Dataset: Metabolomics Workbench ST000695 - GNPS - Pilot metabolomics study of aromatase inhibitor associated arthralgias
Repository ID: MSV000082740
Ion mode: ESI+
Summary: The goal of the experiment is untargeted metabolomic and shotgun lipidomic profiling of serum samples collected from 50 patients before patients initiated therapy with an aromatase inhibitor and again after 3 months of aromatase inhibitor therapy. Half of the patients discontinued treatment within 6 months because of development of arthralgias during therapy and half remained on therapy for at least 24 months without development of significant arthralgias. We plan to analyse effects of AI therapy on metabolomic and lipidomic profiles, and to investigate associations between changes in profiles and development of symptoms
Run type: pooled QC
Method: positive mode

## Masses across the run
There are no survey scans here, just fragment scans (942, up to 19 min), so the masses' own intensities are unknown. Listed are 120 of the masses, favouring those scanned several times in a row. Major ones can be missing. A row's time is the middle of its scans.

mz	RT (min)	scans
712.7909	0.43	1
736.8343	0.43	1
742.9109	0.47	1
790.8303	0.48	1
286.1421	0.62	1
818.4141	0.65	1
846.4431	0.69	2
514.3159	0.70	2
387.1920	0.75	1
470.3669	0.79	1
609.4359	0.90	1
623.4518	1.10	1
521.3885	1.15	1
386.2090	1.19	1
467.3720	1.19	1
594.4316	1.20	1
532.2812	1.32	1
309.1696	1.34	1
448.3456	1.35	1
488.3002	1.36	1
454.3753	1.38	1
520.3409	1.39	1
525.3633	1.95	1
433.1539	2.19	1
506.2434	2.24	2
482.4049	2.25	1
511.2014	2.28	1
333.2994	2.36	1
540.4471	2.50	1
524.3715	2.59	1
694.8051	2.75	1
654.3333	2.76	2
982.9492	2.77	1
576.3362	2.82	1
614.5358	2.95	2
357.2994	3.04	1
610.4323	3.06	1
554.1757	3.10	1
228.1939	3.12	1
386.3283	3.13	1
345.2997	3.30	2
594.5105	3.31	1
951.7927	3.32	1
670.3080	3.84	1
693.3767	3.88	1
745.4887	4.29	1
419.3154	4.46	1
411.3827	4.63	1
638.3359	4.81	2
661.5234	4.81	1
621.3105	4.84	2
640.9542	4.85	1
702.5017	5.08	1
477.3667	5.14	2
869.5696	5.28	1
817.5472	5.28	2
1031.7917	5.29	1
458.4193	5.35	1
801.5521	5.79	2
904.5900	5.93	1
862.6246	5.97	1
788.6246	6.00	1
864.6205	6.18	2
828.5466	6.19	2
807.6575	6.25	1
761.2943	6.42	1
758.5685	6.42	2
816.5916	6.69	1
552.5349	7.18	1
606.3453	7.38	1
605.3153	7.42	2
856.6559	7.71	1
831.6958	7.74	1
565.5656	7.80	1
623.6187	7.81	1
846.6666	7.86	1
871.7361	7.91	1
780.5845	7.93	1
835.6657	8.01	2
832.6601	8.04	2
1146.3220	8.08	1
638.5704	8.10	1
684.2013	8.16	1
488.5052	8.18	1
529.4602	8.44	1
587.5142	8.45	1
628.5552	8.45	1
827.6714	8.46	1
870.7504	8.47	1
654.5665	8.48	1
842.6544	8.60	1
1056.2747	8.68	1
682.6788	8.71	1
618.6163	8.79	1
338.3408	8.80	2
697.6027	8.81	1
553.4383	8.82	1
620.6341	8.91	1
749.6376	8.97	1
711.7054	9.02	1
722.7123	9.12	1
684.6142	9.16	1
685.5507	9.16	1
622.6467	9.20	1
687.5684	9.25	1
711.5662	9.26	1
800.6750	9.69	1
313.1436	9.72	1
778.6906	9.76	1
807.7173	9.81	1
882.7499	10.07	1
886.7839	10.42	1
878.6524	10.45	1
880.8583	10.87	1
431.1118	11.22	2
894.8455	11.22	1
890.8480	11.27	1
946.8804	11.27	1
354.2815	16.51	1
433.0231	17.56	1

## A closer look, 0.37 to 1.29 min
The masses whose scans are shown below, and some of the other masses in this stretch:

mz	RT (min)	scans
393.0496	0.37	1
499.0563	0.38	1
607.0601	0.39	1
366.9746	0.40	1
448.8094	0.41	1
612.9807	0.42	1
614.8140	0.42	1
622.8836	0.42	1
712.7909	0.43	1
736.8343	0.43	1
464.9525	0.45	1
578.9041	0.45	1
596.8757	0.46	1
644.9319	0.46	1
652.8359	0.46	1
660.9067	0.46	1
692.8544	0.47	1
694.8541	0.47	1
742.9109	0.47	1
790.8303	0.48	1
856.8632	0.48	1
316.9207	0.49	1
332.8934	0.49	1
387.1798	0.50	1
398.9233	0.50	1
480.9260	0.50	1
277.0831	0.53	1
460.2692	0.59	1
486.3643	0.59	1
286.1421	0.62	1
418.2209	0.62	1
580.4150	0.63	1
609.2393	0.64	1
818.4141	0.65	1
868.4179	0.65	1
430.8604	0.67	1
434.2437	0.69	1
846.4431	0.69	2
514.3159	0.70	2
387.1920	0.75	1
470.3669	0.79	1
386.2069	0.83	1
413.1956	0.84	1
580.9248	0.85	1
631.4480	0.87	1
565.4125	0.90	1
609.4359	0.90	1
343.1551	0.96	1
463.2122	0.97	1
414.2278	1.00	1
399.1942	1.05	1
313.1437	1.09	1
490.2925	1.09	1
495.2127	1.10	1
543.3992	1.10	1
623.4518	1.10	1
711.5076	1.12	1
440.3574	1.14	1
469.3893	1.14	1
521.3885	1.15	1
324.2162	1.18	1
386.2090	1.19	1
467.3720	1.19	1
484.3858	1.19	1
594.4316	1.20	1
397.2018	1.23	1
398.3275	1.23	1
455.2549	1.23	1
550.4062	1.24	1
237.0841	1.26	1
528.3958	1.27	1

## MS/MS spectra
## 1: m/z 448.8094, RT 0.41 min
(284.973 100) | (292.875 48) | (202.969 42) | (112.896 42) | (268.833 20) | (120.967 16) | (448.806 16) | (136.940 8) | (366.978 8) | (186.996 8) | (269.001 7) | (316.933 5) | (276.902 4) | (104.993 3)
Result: Reads as inorganic or metal-containing ion.

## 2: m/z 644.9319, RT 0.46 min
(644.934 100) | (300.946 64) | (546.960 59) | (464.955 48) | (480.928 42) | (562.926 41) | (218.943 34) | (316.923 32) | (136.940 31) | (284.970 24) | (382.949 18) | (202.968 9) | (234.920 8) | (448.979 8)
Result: Reads as inorganic or metal-containing ion.

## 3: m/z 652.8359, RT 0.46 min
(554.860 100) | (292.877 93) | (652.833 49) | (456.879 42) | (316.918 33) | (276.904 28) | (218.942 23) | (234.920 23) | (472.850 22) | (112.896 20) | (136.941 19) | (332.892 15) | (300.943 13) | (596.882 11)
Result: Reads as inorganic or metal-containing ion.

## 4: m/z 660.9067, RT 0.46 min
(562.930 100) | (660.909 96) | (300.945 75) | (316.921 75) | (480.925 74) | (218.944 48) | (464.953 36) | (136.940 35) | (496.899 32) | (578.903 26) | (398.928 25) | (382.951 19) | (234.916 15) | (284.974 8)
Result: Reads as inorganic or metal-containing ion.

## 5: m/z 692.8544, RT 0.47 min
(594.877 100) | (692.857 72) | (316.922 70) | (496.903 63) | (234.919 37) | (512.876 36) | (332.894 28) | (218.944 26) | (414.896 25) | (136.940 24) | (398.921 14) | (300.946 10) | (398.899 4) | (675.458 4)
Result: Reads as inorganic or metal-containing ion.

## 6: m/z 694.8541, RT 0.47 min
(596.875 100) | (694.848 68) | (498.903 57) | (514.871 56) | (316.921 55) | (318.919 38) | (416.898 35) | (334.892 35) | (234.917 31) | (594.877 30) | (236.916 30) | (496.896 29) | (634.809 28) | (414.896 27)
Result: Reads as inorganic or metal-containing ion.

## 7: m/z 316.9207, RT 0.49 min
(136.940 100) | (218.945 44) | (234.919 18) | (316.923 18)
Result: Likely salt cluster ion: C4H9O8PNaK2+.

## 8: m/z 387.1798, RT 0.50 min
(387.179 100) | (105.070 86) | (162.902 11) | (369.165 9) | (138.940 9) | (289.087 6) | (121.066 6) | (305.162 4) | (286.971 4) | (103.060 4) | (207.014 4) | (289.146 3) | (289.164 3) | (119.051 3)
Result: Ion C22H27O6+, likely [M+H]+ of C22H26O6; structure open. A better scan would help confirm this.
Peaks: 105.070 C8H9+ | 121.066 C8H9O+ | 289.087 C19H13O3+ | 387.179 precursor
Chance of each structure for C22H26O6 [M+H]+: Cc1ccc(C2OC3COC(c4ccc(C)cc4)OC3C(C(O)CO)O2)cc1, p=0.42 | Cc1ccccc1C1OC2COC(c3ccccc3C)OC2C(C(O)CO)O1, p=0.06 | Cc1ccc(C2OCC(C3OC(c4ccc(C)cc4)OC3C(O)CO)O2)cc1, p=0.03 | Cc1ccc(C2OCC(C(O)C(O)C3COC(c4ccc(C)cc4)O3)O2)cc1, p=0.03 | not listed, p=0.46

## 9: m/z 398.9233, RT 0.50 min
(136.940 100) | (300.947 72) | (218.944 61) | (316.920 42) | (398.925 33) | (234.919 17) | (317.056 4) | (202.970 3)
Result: Reads as inorganic or metal-containing ion.

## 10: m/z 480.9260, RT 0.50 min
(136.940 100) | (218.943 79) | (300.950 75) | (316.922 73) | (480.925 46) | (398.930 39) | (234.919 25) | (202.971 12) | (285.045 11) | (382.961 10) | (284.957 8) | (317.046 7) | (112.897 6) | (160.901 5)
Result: Reads as inorganic or metal-containing ion.

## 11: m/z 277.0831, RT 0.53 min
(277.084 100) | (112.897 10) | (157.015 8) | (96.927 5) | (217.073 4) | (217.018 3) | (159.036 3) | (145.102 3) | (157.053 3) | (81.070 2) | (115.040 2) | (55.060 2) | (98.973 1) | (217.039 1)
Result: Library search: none. Formula: undetermined. Small ions: 115.040 C5H7O3+, 81.070 C6H9+.

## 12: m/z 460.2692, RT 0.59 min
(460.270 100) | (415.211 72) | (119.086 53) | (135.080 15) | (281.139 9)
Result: Ion formula probably C26H38NO6+.
Peaks: 119.086 C9H11+ | 135.080 C9H11O+ | 281.139 C15H21O5+ | 415.211 C24H31O6+ (C2H7N lost) | 460.270 precursor

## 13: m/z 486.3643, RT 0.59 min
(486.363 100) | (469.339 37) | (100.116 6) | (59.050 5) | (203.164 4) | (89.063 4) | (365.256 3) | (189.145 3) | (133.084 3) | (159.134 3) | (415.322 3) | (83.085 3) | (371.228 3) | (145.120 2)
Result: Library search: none. Formula: undetermined. Mass differences fit NH3 to 469.339. Small ions: 83.085 C6H11+, 59.050 C3H7O+.

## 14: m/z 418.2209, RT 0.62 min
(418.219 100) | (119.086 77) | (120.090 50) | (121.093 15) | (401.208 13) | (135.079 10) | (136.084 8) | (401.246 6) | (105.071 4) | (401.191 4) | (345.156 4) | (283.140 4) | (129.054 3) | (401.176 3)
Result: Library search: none. Formula: undetermined. Small ions: 119.086 C9H11+, 105.071 C8H9+.

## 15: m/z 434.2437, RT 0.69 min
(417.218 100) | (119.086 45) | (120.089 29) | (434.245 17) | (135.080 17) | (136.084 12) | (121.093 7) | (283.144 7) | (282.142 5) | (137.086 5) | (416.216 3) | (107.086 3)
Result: Ion formula probably C26H32N3O3+. A better scan would help confirm this.
Peaks: 119.086 C9H11+ | 135.080 C9H11O+ | 283.144 C17H19N2O2+ | 417.218 C26H29N2O3+ (NH3 lost) | 434.245 precursor

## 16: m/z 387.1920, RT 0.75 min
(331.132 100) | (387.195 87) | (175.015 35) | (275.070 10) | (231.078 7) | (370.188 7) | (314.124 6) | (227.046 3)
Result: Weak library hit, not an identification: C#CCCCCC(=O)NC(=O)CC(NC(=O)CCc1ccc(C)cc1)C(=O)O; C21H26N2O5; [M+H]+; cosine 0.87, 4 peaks. Candidate ion formulas, none certain: C21H27N2O5+, score 0.23. Mass differences fit C4H8 to 331.132.

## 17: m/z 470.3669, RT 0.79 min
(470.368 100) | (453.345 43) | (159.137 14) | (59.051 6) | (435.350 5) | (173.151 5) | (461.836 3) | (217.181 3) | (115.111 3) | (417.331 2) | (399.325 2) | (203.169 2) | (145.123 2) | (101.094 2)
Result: Ion formula probably C23H52NO8+. A better scan would help confirm this.
Peaks: 115.111 C7H15O+ | 145.123 C8H17O2+ | 217.181 C12H25O3+ | 453.345 C23H49O8+ (NH3 lost) | 470.368 precursor
Chance of each structure for C23H48O8 [M+NH4]+: CCCCCCCCCOCCOCCOCCOCCOCCOCCOCCO, p=0.24 | not listed, p=0.76

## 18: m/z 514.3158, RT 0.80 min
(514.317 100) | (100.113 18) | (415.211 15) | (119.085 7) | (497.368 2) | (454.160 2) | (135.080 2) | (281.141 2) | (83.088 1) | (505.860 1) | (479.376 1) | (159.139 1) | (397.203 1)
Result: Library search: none. Candidate ion formulas, none certain: C30H44NO6+, score 0.44. Small ions: 119.085 C9H11+, 100.113 C6H14N+.

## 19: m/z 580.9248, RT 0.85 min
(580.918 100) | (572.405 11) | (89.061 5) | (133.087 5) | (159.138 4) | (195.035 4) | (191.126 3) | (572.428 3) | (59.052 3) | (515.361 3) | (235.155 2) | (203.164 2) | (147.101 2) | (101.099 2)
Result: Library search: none. Formula: undetermined. Small ions: 133.087 C6H13O3+, 89.061 C4H9O2+.

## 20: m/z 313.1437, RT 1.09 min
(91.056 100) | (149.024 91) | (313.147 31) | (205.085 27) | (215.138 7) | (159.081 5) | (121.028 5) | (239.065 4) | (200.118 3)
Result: Tentatively Benzyl butyl phthalate, CCCCOC(=O)c1ccccc1C(=O)OCc1ccccc1 or a related isomer (C19H20O4, [M+H]+). Likely class: Benzene and substituted derivatives.
Peaks: 91.056 C7H7+ | 121.028 C7H5O2+ | 149.024 C8H5O3+ | 159.081 C11H11O+ | 205.085 C12H13O3+ | 313.147 precursor

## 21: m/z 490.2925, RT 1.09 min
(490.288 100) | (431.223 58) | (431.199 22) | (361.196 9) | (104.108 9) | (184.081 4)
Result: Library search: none. Formula: undetermined. Mass differences fit C3H9N to 431.223. Small ions: 104.108 C5H14NO+.

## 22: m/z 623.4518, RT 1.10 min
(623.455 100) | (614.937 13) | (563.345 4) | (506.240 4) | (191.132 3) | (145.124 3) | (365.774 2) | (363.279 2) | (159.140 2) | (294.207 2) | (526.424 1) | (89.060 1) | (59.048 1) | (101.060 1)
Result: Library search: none. Formula: undetermined. Small ions: 89.060 C4H9O2+, 59.048 C3H7O+.

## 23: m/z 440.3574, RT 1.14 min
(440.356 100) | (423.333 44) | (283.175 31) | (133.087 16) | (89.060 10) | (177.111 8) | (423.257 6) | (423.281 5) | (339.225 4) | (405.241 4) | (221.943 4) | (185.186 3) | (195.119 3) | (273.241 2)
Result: Tentatively CCCCCCCCCCOCCOCCOCCOCCOCCOCCO or a related isomer (C22H46O7, [M+NH4]+). Likely class: Organooxygen compounds.
Peaks: 89.060 C4H9O2+ | 133.087 C6H13O3+ | 283.175 C12H27O7+ | 423.333 C22H47O7+ (NH3 lost) | 440.356 precursor

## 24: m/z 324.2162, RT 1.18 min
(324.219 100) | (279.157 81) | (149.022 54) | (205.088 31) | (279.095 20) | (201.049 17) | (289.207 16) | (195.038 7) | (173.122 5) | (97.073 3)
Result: Ion formula C18H30NO4+; adduct and structure open. A better scan would help confirm this.

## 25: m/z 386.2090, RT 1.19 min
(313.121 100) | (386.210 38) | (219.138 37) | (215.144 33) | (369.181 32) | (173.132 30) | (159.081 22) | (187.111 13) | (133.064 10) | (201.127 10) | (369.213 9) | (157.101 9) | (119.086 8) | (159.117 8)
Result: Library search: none. Candidate ion formulas, none certain: C21H28N3O4+, score 0.26. Small ions: 159.117 C12H15+, 157.101 C12H13+, 119.086 C9H11+.

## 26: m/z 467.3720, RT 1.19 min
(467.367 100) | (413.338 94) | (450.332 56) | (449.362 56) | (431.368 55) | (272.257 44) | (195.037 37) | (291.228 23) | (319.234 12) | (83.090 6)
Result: Ion formula probably C28H51O5+. A better scan would help confirm this.

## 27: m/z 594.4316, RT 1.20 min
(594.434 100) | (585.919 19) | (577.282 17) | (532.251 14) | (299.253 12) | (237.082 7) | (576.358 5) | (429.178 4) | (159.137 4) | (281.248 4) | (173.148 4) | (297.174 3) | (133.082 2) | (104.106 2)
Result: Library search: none. Formula: undetermined. Small ions: 104.106 C5H14NO+.

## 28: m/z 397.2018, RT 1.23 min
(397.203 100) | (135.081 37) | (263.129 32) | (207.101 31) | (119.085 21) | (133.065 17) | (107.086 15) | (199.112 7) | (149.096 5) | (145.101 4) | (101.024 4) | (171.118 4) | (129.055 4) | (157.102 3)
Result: Ion formula probably C24H29O5+.
Peaks: 101.024 C4H5O3+ | 107.086 C8H11+ | 119.085 C9H11+ | 129.055 C6H9O3+ | 133.065 C9H9O+ | 135.081 C9H11O+ | 145.101 C11H13+ | 149.096 C10H13O+ | 157.102 C12H13+ | 171.118 C13H15+ | 199.112 C14H15O+ | 207.101 C12H15O3+ | 263.129 C15H19O4+ | 397.203 precursor
Chance of each structure for C24H30O6 [M+H-H2O]+: Dimethyldibenzylidene sorbitol, Cc1ccc(C2OC3COC(c4ccc(C)c(C)c4)OC3C(C(O)CO)O2)cc1C, p=0.10 | Cc1cc(C)cc(C2OC3COC(c4cc(C)cc(C)c4)OC3C(C(O)CO)O2)c1, p=0.03 | not listed, p=0.87

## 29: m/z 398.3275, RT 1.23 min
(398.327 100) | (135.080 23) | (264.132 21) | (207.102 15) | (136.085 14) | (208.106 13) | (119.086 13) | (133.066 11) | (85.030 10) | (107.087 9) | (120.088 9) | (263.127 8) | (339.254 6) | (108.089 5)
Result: Ion formula probably C23H44NO4+.
Peaks: 85.030 C4H5O2+ | 107.087 C8H11+ | 119.086 C9H11+ | 133.066 C9H9O+ | 135.080 C9H11O+ | 207.102 C12H15O3+ | 339.254 C20H35O4+ (C3H9N lost) | 398.327 precursor

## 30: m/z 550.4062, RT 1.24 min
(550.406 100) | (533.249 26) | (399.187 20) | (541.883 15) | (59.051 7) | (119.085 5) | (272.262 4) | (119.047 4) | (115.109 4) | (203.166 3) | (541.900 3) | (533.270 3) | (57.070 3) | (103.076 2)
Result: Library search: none. Formula: undetermined. Small ions: 57.070 C4H9+.

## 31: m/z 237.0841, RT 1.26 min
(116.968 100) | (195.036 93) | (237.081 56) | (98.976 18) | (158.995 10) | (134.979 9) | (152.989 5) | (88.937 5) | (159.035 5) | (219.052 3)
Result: Likely calcium adduct ion: CaC8H21O3S+.

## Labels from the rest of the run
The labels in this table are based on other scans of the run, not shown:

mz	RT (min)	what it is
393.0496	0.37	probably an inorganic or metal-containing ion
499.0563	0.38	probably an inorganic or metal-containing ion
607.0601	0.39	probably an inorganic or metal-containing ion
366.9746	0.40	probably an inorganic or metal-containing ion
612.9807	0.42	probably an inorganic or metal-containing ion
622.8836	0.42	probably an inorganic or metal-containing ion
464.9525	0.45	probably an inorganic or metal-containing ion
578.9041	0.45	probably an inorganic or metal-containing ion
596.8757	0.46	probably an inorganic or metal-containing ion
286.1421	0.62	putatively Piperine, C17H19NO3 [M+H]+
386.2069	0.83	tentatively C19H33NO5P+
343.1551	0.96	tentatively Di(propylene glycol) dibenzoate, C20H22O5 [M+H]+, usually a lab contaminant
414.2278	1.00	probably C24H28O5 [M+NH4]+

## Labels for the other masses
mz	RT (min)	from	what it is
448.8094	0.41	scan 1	probably an inorganic or metal-containing ion
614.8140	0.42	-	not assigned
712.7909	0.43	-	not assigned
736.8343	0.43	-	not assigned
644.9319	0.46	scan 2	probably an inorganic or metal-containing ion
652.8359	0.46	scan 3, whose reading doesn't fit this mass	not assigned
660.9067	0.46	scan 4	probably an inorganic or metal-containing ion
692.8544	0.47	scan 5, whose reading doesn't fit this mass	not assigned
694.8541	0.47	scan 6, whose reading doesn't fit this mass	not assigned
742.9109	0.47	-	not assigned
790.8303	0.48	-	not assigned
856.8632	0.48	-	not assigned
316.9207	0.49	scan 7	probably a salt cluster ion
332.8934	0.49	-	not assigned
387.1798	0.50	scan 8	probably C22H26O6 [M+H]+
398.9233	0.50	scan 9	probably an inorganic or metal-containing ion
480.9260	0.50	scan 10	probably an inorganic or metal-containing ion
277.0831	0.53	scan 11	not assigned
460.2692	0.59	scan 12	tentatively C26H38NO6+
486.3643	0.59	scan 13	not assigned
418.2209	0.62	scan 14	not assigned
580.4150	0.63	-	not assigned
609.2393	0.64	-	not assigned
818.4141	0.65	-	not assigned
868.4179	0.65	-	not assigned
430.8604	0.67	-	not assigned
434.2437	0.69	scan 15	tentatively C26H32N3O3+
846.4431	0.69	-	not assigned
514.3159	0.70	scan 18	not assigned
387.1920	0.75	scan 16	not assigned
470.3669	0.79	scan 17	tentatively C23H52NO8+
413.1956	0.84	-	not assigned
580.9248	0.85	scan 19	not assigned
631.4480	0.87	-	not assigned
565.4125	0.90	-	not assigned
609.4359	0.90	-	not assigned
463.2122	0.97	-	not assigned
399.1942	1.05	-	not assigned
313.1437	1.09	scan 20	tentatively Benzyl butyl phthalate or an isomer, C19H20O4 [M+H]+, usually a lab contaminant
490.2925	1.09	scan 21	not assigned
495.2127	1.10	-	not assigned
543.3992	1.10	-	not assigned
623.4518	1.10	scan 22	not assigned
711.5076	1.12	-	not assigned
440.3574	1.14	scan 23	tentatively CCCCCCCCCCOCCOCCOCCOCCOCCOCCO or an isomer, C22H46O7 [M+NH4]+, usually a lab contaminant
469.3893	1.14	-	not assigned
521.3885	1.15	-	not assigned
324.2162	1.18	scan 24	probably C18H30NO4+
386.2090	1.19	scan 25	not assigned
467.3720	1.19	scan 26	tentatively C28H51O5+
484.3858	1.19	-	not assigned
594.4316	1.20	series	likely an ethoxylated polymer, in a series with steps of C2H4O
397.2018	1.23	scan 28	tentatively C24H29O5+
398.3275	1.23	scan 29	tentatively C23H44NO4+
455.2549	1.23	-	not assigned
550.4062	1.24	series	likely an ethoxylated polymer, in a series with steps of C2H4O
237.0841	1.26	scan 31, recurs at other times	probably a calcium adduct ion (perhaps background, or a peak's tail)
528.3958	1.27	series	likely an ethoxylated polymer, in a series with steps of C2H4O